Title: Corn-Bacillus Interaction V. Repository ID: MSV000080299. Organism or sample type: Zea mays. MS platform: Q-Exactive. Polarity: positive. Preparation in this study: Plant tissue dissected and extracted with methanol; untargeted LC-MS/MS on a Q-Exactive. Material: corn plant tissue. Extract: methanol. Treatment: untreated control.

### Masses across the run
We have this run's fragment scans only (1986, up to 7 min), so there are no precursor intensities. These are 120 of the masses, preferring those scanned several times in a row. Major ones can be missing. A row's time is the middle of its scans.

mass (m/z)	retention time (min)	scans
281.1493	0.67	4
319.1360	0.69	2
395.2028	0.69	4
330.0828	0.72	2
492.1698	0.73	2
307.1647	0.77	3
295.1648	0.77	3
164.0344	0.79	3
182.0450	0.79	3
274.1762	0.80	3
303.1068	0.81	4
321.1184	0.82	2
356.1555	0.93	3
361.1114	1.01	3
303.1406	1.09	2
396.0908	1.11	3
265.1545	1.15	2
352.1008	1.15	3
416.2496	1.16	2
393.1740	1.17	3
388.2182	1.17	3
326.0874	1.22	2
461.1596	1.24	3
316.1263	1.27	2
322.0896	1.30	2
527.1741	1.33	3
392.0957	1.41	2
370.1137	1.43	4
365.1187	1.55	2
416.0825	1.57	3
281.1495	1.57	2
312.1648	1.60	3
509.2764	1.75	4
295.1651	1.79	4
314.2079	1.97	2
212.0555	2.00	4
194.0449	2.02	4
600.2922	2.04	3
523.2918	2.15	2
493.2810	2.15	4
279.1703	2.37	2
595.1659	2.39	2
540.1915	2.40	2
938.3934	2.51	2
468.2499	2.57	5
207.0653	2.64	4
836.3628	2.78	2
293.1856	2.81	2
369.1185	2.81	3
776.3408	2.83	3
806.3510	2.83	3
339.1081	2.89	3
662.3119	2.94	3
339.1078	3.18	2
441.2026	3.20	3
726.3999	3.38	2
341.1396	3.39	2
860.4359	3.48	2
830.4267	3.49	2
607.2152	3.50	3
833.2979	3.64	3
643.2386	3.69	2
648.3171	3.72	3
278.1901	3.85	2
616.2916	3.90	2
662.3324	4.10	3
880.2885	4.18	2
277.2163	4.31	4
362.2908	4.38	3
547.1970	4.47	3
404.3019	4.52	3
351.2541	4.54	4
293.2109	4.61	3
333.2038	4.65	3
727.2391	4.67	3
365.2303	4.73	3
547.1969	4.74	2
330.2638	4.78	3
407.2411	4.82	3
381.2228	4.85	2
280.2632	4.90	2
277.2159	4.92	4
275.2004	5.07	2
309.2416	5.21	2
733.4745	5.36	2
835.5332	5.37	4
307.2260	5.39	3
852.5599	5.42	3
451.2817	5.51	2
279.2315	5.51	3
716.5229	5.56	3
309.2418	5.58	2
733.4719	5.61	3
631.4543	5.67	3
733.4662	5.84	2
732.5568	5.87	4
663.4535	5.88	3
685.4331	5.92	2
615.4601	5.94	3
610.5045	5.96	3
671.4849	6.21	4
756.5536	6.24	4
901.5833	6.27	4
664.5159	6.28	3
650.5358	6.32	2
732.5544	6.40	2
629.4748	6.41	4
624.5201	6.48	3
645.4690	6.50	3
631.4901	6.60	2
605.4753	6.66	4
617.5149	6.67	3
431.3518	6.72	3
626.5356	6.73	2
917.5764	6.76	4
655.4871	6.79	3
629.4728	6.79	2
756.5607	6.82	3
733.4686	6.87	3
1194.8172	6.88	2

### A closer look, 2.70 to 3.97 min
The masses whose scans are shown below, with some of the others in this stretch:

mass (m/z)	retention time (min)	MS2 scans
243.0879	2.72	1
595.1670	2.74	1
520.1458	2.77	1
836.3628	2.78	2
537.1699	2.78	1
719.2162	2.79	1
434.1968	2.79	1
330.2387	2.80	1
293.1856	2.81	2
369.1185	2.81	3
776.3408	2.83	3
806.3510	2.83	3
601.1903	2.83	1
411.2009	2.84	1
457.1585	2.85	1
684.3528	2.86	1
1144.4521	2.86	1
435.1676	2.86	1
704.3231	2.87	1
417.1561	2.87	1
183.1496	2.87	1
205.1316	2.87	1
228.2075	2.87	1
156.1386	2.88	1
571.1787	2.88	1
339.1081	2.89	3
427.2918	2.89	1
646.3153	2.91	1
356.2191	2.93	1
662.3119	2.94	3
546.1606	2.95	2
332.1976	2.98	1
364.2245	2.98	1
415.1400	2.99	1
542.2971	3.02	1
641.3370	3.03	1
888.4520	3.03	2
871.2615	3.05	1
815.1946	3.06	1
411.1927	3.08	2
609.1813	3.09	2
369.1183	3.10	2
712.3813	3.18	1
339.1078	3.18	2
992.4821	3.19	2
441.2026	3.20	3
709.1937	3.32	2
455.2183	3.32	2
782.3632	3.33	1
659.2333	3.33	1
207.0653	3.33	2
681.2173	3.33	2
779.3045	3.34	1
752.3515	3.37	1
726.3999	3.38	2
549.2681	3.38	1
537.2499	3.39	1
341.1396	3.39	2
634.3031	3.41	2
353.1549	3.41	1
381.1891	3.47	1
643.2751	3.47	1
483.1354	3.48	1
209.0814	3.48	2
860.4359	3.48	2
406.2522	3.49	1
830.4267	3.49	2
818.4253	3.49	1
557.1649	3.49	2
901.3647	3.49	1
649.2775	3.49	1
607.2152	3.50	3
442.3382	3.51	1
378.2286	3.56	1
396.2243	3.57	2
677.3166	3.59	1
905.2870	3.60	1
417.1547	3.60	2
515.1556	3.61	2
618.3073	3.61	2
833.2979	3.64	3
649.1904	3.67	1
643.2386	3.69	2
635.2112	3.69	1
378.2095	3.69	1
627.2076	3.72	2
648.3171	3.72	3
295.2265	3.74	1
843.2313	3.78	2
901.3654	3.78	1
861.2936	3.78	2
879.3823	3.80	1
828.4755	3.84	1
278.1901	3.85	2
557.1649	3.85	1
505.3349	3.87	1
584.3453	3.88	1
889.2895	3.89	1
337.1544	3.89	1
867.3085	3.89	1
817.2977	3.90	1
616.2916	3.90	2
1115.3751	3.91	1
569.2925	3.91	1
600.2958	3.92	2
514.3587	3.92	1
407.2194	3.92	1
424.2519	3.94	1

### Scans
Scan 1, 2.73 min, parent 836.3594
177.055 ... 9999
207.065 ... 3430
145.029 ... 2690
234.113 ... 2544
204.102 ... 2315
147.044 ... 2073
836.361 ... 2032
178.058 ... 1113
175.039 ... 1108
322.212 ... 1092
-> C43H54N3O14+; most likely C43H53N3O14 as [M+H]+. No structure assigned. This scan alone may not settle the call. Confidence 0.75.

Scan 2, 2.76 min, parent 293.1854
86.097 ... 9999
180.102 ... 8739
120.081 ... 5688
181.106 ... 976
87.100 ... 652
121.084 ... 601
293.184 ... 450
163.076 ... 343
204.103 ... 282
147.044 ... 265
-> [M+H]+ of C16H24N2O3; a weak lead is COC(=O)C(Cc1ccccc1)NC(=O)C(N)CC(C)C or something close to it. Confidence 0.70. Class: Carboxylic acids and derivatives.

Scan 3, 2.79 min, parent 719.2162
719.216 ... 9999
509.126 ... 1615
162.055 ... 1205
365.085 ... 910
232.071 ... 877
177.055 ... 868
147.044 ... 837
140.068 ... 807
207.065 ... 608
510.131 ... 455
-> C32H40NaO17+; most likely C32H40O17 as [M+Na]+. No structure assigned. This scan alone may not settle the call. Confidence 0.89.

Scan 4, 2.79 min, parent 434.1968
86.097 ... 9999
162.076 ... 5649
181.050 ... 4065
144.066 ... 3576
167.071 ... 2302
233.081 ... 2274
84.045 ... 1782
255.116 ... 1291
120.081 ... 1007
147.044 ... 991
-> Fragments with one fitting formula: 144.066 C6H10NO3+, 120.081 C8H10N+, 86.097 C5H12N+, 84.045 C4H6NO+. Formula candidates: C26H28NO5+ 0.81; C18H32N3O7S+ 0.10. The first would be C26H27NO5 as [M+H]+. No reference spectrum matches.

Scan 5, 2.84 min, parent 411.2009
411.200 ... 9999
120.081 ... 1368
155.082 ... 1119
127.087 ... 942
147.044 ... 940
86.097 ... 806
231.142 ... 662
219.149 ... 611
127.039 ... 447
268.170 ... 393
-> Fragments with one fitting formula: 120.081 C8H10N+, 86.097 C5H12N+. Formula: undetermined. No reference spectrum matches.

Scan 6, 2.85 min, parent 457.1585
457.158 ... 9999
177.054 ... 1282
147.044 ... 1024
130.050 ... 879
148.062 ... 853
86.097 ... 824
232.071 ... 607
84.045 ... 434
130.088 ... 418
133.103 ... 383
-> C21H26N2NaO8+; most likely C21H26N2O8 as [M+Na]+. No structure assigned. Another ion of the same compound would help confirm this. Confidence 0.79.

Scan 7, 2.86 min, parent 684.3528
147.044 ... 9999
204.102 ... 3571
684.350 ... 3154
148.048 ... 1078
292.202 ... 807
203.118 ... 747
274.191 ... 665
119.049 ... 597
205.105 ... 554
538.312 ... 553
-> Formula candidates: C33H54N3O10S+ 0.08. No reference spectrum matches.

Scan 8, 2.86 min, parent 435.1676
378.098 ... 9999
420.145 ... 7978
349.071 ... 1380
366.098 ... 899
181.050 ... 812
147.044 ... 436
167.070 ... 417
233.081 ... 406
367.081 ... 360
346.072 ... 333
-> Tentative composition C22H27O9+.

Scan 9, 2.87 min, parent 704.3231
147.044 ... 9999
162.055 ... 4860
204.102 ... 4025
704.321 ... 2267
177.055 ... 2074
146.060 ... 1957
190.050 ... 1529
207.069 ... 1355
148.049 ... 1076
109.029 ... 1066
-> Formula candidates: C40H46F3N3O3P+ 0.84. The first would be C40H45F3N3O3P as [M+H]+. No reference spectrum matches.

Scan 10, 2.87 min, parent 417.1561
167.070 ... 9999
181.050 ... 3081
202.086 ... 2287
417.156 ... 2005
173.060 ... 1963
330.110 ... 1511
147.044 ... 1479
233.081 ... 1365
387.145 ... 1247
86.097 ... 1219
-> Neutral losses: CH2O to 387.145. Fragments with one fitting formula: 86.097 C5H12N+. Formula: undetermined. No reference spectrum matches.

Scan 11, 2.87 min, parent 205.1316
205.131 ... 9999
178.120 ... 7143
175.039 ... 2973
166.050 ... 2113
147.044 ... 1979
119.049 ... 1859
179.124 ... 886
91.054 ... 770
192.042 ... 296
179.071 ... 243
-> Neutral losses: HCN to 178.120. Tentative composition C10H18N2NaO+.

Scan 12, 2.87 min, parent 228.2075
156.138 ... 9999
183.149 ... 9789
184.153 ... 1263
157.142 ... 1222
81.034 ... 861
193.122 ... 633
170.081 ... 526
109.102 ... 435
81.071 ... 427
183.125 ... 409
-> Neutral losses: C2H7N to 183.149. Tentative composition C12H26N3O+. This scan alone may not settle the call. Confidence 0.84.

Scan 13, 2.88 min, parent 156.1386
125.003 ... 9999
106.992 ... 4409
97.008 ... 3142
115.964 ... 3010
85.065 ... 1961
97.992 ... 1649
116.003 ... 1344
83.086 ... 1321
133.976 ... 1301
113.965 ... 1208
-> Tentative composition C9H18NO+. Possibly formed in the source. Much of the strong signal is not assigned to this ion.

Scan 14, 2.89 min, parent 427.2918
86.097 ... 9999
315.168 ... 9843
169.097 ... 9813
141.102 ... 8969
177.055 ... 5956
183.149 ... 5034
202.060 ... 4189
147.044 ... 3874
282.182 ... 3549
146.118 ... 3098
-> Fragments with one fitting formula: 146.118 C7H16NO2+, 86.097 C5H12N+. Formula candidates: C21H39N4O5+ 0.10. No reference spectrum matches.

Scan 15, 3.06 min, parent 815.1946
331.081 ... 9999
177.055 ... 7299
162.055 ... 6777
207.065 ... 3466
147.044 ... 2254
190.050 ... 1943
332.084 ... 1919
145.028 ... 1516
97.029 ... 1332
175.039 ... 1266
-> Formula: undetermined. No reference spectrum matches.

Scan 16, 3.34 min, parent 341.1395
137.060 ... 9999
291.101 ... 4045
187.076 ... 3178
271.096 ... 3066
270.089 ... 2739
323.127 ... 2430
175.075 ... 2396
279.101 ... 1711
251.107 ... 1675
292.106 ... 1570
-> [M+H-H2O]+ of C20H22O6; a weak lead is pinoresinol, COc1cc(C2OCC3C(c4ccc(O)c(OC)c4)OCC23)ccc1O or something close to it. Confidence 0.66.
Structure candidates for C20H22O6 [M+H-H2O]+, most likely first:
0.46 pinoresinol, COc1cc(C2OCC3C(c4ccc(O)c(OC)c4)OCC23)ccc1O
0.08 COc1cc(C2c3cc(O)c(OC)cc3CC3C(O)OCC23)ccc1O
0.07 COc1cc(C2c3cc(O)c(OC)cc3C(O)C3COCC23)ccc1O
0.39 something else

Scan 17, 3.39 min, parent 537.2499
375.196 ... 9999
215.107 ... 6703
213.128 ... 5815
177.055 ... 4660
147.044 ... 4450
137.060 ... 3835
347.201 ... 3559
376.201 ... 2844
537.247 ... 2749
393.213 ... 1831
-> Neutral losses: C6H10O5 to 375.196. Formula: undetermined. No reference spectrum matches.

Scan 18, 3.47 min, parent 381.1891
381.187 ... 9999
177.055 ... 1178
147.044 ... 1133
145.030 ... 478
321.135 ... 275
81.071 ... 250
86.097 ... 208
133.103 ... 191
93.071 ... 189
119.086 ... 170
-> Fragments with one fitting formula: 119.086 C9H11+, 93.071 C7H9+, 86.097 C5H12N+, 81.071 C6H9+. Formula: undetermined. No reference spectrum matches.

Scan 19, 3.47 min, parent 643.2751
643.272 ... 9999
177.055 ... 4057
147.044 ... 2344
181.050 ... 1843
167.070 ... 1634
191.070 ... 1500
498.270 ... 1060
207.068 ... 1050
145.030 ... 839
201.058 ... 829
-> Formula: undetermined. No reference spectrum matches.

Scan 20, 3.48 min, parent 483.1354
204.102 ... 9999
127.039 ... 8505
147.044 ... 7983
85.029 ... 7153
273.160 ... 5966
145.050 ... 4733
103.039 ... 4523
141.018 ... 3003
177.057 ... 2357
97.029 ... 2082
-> Fragments with one fitting formula: 103.039 C4H7O3+, 85.029 C4H5O2+. Formula: undetermined. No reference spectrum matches.

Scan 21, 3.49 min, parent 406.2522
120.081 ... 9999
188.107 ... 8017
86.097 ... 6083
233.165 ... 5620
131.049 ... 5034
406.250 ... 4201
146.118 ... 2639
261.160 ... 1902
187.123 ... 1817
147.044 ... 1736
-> Tentative composition C22H36N3O2S+. Confidence 0.57.

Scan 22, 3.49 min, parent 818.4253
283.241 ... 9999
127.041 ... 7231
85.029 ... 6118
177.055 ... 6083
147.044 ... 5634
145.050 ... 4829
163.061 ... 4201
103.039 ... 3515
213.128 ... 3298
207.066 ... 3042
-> Fragments with one fitting formula: 103.039 C4H7O3+, 85.029 C4H5O2+. Formula: undetermined. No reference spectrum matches.

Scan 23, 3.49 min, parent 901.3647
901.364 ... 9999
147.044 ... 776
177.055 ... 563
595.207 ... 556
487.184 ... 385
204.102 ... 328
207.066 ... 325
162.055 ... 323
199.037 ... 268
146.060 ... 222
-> Tentative composition C48H54N4NaO12+. Another ion of the same compound would help confirm this. Confidence 0.69.

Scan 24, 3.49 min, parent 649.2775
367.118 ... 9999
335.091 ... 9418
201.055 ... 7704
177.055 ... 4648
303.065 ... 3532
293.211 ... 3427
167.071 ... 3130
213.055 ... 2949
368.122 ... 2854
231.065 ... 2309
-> C35H41N2O10+; most likely C35H40N2O10 as [M+H]+. No structure assigned. Confidence 0.83.
Structure candidates for C35H40N2O10 [M+H]+, most likely first:
0.10 COc1cc(C=CC(=O)NCCCCNC(=O)C=Cc2cc(OC)c3c(c2)C(CO)C(c2cc(OC)c(O)c(OC)c2)O3)ccc1O (in silico)
0.90 something else

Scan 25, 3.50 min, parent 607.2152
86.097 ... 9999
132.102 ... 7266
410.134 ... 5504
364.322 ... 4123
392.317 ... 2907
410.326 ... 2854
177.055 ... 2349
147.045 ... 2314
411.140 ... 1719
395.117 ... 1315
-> Fragments with one fitting formula: 86.097 C5H12N+. Formula: undetermined. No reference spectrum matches.

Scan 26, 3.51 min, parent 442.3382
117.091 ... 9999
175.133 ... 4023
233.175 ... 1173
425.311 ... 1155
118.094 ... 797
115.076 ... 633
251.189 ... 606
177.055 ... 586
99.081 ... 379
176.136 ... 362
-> Neutral losses: NH3 to 425.311. [M+NH4]+ of C21H44O8, probably PPG (7), CC(O)COC(C)COC(C)COC(C)COC(C)COC(C)COC(C)CO. Confidence 0.75.
Structure candidates for C21H44O8 [M+NH4]+, most likely first:
0.75 PPG (7), CC(O)COC(C)COC(C)COC(C)COC(C)COC(C)COC(C)CO
0.04 CC(O)COCC(C)OCC(C)OCC(C)OCC(C)OCC(C)OCC(C)O
0.21 something else

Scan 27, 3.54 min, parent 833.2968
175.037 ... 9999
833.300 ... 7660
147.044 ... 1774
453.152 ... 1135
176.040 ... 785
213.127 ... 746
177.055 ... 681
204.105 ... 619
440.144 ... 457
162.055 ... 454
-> C42H50NaO16+; most likely C42H50O16 as [M+Na]+. No structure assigned. This scan alone may not settle the call. Confidence 0.78.
Structure candidates for C42H50O16 [M+Na]+, most likely first:
0.16 COc1cc(C(O)C(CO)Oc2c(OC)cc(C3OCC4C(c5cc(OC)c(OC(CO)C(O)c6ccc(O)c(OC)c6)c(OC)c5)OCC34)cc2OC)ccc1O
0.04 COc1cc(C(O)C(CO)Oc2ccc(C(O)C(CO)Oc3c(OC)cc(C4OCC5C(c6cc(OC)c(O)c(OC)c6)OCC45)cc3OC)cc2OC)ccc1O
0.03 COc1cc(C(O)C(CO)Oc2c(OC)cc(C(O)C(CO)Oc3c(OC)cc(C4Oc5c(OC)cc(C=CCO)cc5C4CO)cc3OC)cc2OC)ccc1O
0.03 COc1cc(C(O)C(CO)Oc2c(OC)cc(C3OCC4C(c5cc(OC)c(OC(CO)C(O)c6cccc(O)c6OC)c(OC)c5)OCC34)cc2OC)ccc1O
0.74 something else

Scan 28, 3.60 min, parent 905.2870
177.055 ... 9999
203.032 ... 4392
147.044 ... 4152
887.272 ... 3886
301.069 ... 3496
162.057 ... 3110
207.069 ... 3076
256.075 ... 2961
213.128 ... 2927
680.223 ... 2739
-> Formula: undetermined. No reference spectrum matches.

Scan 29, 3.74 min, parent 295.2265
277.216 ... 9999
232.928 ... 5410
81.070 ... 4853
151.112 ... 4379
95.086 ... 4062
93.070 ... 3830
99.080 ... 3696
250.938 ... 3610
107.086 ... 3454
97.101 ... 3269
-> Composition C18H31O3+; not identified further. Confidence 0.99.

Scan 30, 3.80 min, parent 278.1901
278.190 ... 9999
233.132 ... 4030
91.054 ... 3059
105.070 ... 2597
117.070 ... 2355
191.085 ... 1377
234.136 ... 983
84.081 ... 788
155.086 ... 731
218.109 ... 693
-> Composition C20H24N+; not identified further. Confidence 1.00.

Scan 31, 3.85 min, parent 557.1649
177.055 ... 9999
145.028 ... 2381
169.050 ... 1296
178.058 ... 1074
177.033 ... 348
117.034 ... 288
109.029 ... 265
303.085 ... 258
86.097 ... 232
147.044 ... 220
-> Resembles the [M+H]+ spectrum of 4,5-Diferuloylquinic acid (COc1cc(C=CC(=O)OC2CC(O)(C(=O)O)CC(O)C2OC(=O)C=Cc2ccc(O)c(OC)c2)ccc1O, m/z 545.1654); the precursor differs by +C. 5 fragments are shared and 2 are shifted. So [M+H]+ of C28H28O12. The link is tentative.

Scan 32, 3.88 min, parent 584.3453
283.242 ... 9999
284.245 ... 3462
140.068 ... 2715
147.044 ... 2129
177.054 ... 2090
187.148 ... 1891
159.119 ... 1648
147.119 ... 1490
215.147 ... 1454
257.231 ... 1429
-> Formula: undetermined. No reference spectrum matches.

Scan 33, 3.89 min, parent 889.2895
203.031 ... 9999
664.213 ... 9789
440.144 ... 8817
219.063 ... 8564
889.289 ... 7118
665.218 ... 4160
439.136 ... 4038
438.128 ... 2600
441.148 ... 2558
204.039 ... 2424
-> C44H50NaO18+; most likely C44H50O18 as [M+Na]+. No structure assigned. Confidence 0.81. Class: Furanoid lignans.
Structure candidates for C44H50O18 [M+Na]+, most likely first:
0.20 COc1cc(C(=O)C(CO)Oc2c(OC)cc(C3OCC4C(c5cc(OC)c(OC(CO)C(=O)c6cc(OC)c(O)c(OC)c6)c(OC)c5)OCC34)cc2OC)cc(OC)c1O (in silico)
0.80 something else

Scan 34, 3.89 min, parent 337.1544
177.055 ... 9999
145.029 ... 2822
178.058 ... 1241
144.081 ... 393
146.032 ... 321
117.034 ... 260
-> [M+H]+ of C20H20N2O3, probably COc1cc(C=CC(=O)NCCc2c[nH]c3ccccc23)ccc1O. Confidence 0.76.
Structure candidates for C20H20N2O3 [M+H]+, most likely first:
0.76 COc1cc(C=CC(=O)NCCc2c[nH]c3ccccc23)ccc1O
0.24 something else

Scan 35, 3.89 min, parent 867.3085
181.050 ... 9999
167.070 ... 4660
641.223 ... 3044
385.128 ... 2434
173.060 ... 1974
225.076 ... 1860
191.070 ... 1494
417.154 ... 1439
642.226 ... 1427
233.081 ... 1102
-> Comes out with scan 33, and the two masses fit one molecule, C44H50O18, as [M+Na]+ there and [M+H]+ here. The ion is then C44H51O18+.
Structure candidates for C44H50O18 [M+H]+, most likely first:
0.13 COc1cc(C(=O)C(CO)Oc2c(OC)cc(C3OCC4C(c5cc(OC)c(OC(CO)C(=O)c6cc(OC)c(O)c(OC)c6)c(OC)c5)OCC34)cc2OC)cc(OC)c1O (in silico)
0.87 something else

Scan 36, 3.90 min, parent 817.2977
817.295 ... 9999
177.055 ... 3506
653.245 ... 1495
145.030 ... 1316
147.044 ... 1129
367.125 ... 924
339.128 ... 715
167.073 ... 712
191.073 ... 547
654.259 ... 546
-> Tentative composition C44H46N2NaO12+. Another ion of the same compound would help confirm this. Confidence 0.63.

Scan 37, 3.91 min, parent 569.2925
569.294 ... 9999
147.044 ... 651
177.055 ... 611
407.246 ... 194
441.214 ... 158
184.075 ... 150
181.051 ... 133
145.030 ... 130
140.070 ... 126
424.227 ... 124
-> Formula: undetermined. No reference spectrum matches.

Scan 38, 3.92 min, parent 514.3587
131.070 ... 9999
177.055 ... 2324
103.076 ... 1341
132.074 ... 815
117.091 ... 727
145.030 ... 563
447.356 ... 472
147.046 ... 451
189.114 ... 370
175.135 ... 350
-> Tentative composition C24H52NO10+. Confidence 0.66.
Structure candidates for C24H48O10 [M+NH4]+, most likely first:
0.11 CCCCCCOCCOCCOCCOCCOCCOCCOCCOCCC(=O)OC
0.89 something else

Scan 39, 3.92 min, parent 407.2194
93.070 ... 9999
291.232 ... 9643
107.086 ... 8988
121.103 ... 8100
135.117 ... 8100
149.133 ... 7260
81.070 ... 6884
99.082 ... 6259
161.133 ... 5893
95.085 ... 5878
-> Fragments with one fitting formula: 149.133 C11H17+, 135.117 C10H15+, 107.086 C8H11+, 93.070 C7H9+, 81.070 C6H9+. Formula: undetermined. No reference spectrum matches.

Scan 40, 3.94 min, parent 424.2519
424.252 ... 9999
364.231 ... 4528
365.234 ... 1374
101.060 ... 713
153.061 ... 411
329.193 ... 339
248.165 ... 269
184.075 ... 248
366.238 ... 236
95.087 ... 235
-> Neutral losses: C2H4O2 to 364.231. Tentative composition C19H38NO9+. This scan alone may not settle the call.

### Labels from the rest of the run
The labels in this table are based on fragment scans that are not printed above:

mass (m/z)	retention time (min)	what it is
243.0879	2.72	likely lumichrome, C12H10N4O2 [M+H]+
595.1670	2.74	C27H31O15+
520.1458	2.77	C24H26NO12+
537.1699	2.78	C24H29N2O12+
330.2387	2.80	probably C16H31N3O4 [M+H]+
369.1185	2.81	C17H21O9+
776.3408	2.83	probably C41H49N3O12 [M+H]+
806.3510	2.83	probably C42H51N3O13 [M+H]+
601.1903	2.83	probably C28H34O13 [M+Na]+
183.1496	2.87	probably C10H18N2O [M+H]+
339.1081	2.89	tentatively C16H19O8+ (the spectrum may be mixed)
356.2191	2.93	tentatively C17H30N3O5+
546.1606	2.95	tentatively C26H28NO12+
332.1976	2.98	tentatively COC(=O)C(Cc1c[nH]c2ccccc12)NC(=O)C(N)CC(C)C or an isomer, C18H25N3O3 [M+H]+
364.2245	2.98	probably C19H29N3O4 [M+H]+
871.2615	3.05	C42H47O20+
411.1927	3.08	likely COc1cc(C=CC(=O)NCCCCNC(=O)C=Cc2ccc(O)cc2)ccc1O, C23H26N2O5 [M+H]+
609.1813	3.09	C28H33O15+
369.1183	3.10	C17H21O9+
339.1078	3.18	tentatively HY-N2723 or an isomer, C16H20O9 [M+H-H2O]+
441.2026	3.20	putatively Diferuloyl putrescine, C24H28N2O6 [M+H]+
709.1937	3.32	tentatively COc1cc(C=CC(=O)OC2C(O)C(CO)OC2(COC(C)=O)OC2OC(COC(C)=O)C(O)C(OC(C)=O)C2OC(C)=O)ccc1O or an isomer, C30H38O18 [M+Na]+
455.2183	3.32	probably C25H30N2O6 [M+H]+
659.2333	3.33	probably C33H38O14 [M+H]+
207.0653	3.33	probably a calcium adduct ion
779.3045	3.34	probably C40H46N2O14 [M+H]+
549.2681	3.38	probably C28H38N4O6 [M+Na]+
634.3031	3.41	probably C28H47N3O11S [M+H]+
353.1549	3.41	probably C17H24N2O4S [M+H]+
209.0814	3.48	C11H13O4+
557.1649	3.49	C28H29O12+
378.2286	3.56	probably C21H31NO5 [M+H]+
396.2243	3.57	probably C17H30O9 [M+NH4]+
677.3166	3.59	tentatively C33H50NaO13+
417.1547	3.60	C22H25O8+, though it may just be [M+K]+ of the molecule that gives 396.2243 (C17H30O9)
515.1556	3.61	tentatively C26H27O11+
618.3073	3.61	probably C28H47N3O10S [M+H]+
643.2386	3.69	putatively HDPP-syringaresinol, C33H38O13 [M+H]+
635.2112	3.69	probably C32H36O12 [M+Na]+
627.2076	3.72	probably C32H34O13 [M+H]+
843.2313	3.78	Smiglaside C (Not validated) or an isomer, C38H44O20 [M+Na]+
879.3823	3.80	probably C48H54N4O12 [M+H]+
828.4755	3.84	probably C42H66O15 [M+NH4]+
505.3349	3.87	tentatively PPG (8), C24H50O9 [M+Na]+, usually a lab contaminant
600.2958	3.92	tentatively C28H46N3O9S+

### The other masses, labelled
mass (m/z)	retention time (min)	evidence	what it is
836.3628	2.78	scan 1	probably C43H53N3O14 [M+H]+
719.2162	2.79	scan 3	probably C32H40O17 [M+Na]+
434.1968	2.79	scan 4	unknown
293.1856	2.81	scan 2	tentatively COC(=O)C(Cc1ccccc1)NC(=O)C(N)CC(C)C or an isomer, C16H24N2O3 [M+H]+
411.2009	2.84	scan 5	unknown
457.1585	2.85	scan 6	probably C21H26N2O8 [M+Na]+
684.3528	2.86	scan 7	unknown
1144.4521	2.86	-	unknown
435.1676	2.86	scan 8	tentatively C22H27O9+
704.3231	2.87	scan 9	unknown
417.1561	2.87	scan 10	unknown
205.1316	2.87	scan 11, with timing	probably [M+Na]+ of the molecule that gives 183.1496 (C10H18N2O)
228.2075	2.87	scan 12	tentatively C12H26N3O+
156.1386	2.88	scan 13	tentatively C9H18NO+ (the spectrum may be mixed)
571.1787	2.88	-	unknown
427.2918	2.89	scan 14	unknown
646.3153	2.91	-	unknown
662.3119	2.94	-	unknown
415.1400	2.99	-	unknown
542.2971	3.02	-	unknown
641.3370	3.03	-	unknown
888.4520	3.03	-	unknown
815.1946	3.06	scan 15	unknown
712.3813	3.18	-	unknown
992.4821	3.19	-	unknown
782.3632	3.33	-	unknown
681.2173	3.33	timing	probably [M+Na]+ of the molecule that gives 659.2333 (C33H38O14)
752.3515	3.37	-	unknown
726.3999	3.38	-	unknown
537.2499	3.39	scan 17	unknown
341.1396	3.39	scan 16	tentatively pinoresinol or an isomer, C20H22O6 [M+H-H2O]+
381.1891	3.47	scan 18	unknown
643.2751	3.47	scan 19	unknown
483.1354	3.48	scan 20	unknown
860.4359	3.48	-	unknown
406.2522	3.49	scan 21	tentatively C22H36N3O2S+
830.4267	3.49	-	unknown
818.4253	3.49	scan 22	unknown
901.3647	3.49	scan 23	tentatively C48H54N4NaO12+
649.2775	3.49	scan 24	probably C35H40N2O10 [M+H]+
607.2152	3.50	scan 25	unknown
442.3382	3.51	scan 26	likely PPG (7), C21H44O8 [M+NH4]+, usually a lab contaminant
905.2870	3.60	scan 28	unknown
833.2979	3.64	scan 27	probably C42H50O16 [M+Na]+
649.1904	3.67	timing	probably [M+Na]+ of the molecule that gives 627.2076 (C32H34O13)
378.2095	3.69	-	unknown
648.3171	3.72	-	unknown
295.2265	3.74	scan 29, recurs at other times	C18H31O3+ (perhaps background, or a peak's tail)
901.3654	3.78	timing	probably [M+Na]+ of the molecule that gives 879.3823 (C48H54N4O12)
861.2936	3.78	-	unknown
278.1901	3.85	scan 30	C20H24N+
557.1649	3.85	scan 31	probably C28H28O12 [M+H]+
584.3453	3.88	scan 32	unknown
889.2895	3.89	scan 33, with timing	probably [M+Na]+ of the molecule that gives 867.3085 (C44H50O18)
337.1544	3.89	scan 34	likely COc1cc(C=CC(=O)NCCc2c[nH]c3ccccc23)ccc1O, C20H20N2O3 [M+H]+
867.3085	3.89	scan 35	probably C44H50O18 [M+H]+
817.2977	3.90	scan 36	tentatively C44H46N2NaO12+
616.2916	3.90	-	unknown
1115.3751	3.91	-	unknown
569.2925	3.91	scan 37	unknown
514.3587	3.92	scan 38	tentatively C24H52NO10+
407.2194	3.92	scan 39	unknown
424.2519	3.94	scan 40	tentatively C19H38NO9+

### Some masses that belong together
- At 2.87 min, 2 masses probably come from one molecule, C10H18N2O: 183.1496 [M+H]+ and 205.1316 [M+Na]+.
- At 3.33 min, 2 masses probably come from one molecule, C33H38O14: 659.2333 [M+H]+ and 681.2173 [M+Na]+.
- At 3.72 min, 2 masses probably come from one molecule, C32H34O13: 627.2076 [M+H]+ and 649.1904 [M+Na]+.
- At 3.80 min, 2 masses probably come from one molecule, C48H54N4O12: 879.3823 [M+H]+ and 901.3654 [M+Na]+.
- At 3.89 min, 2 masses probably come from one molecule, C44H50O18: 867.3085 [M+H]+ and 889.2895 [M+Na]+.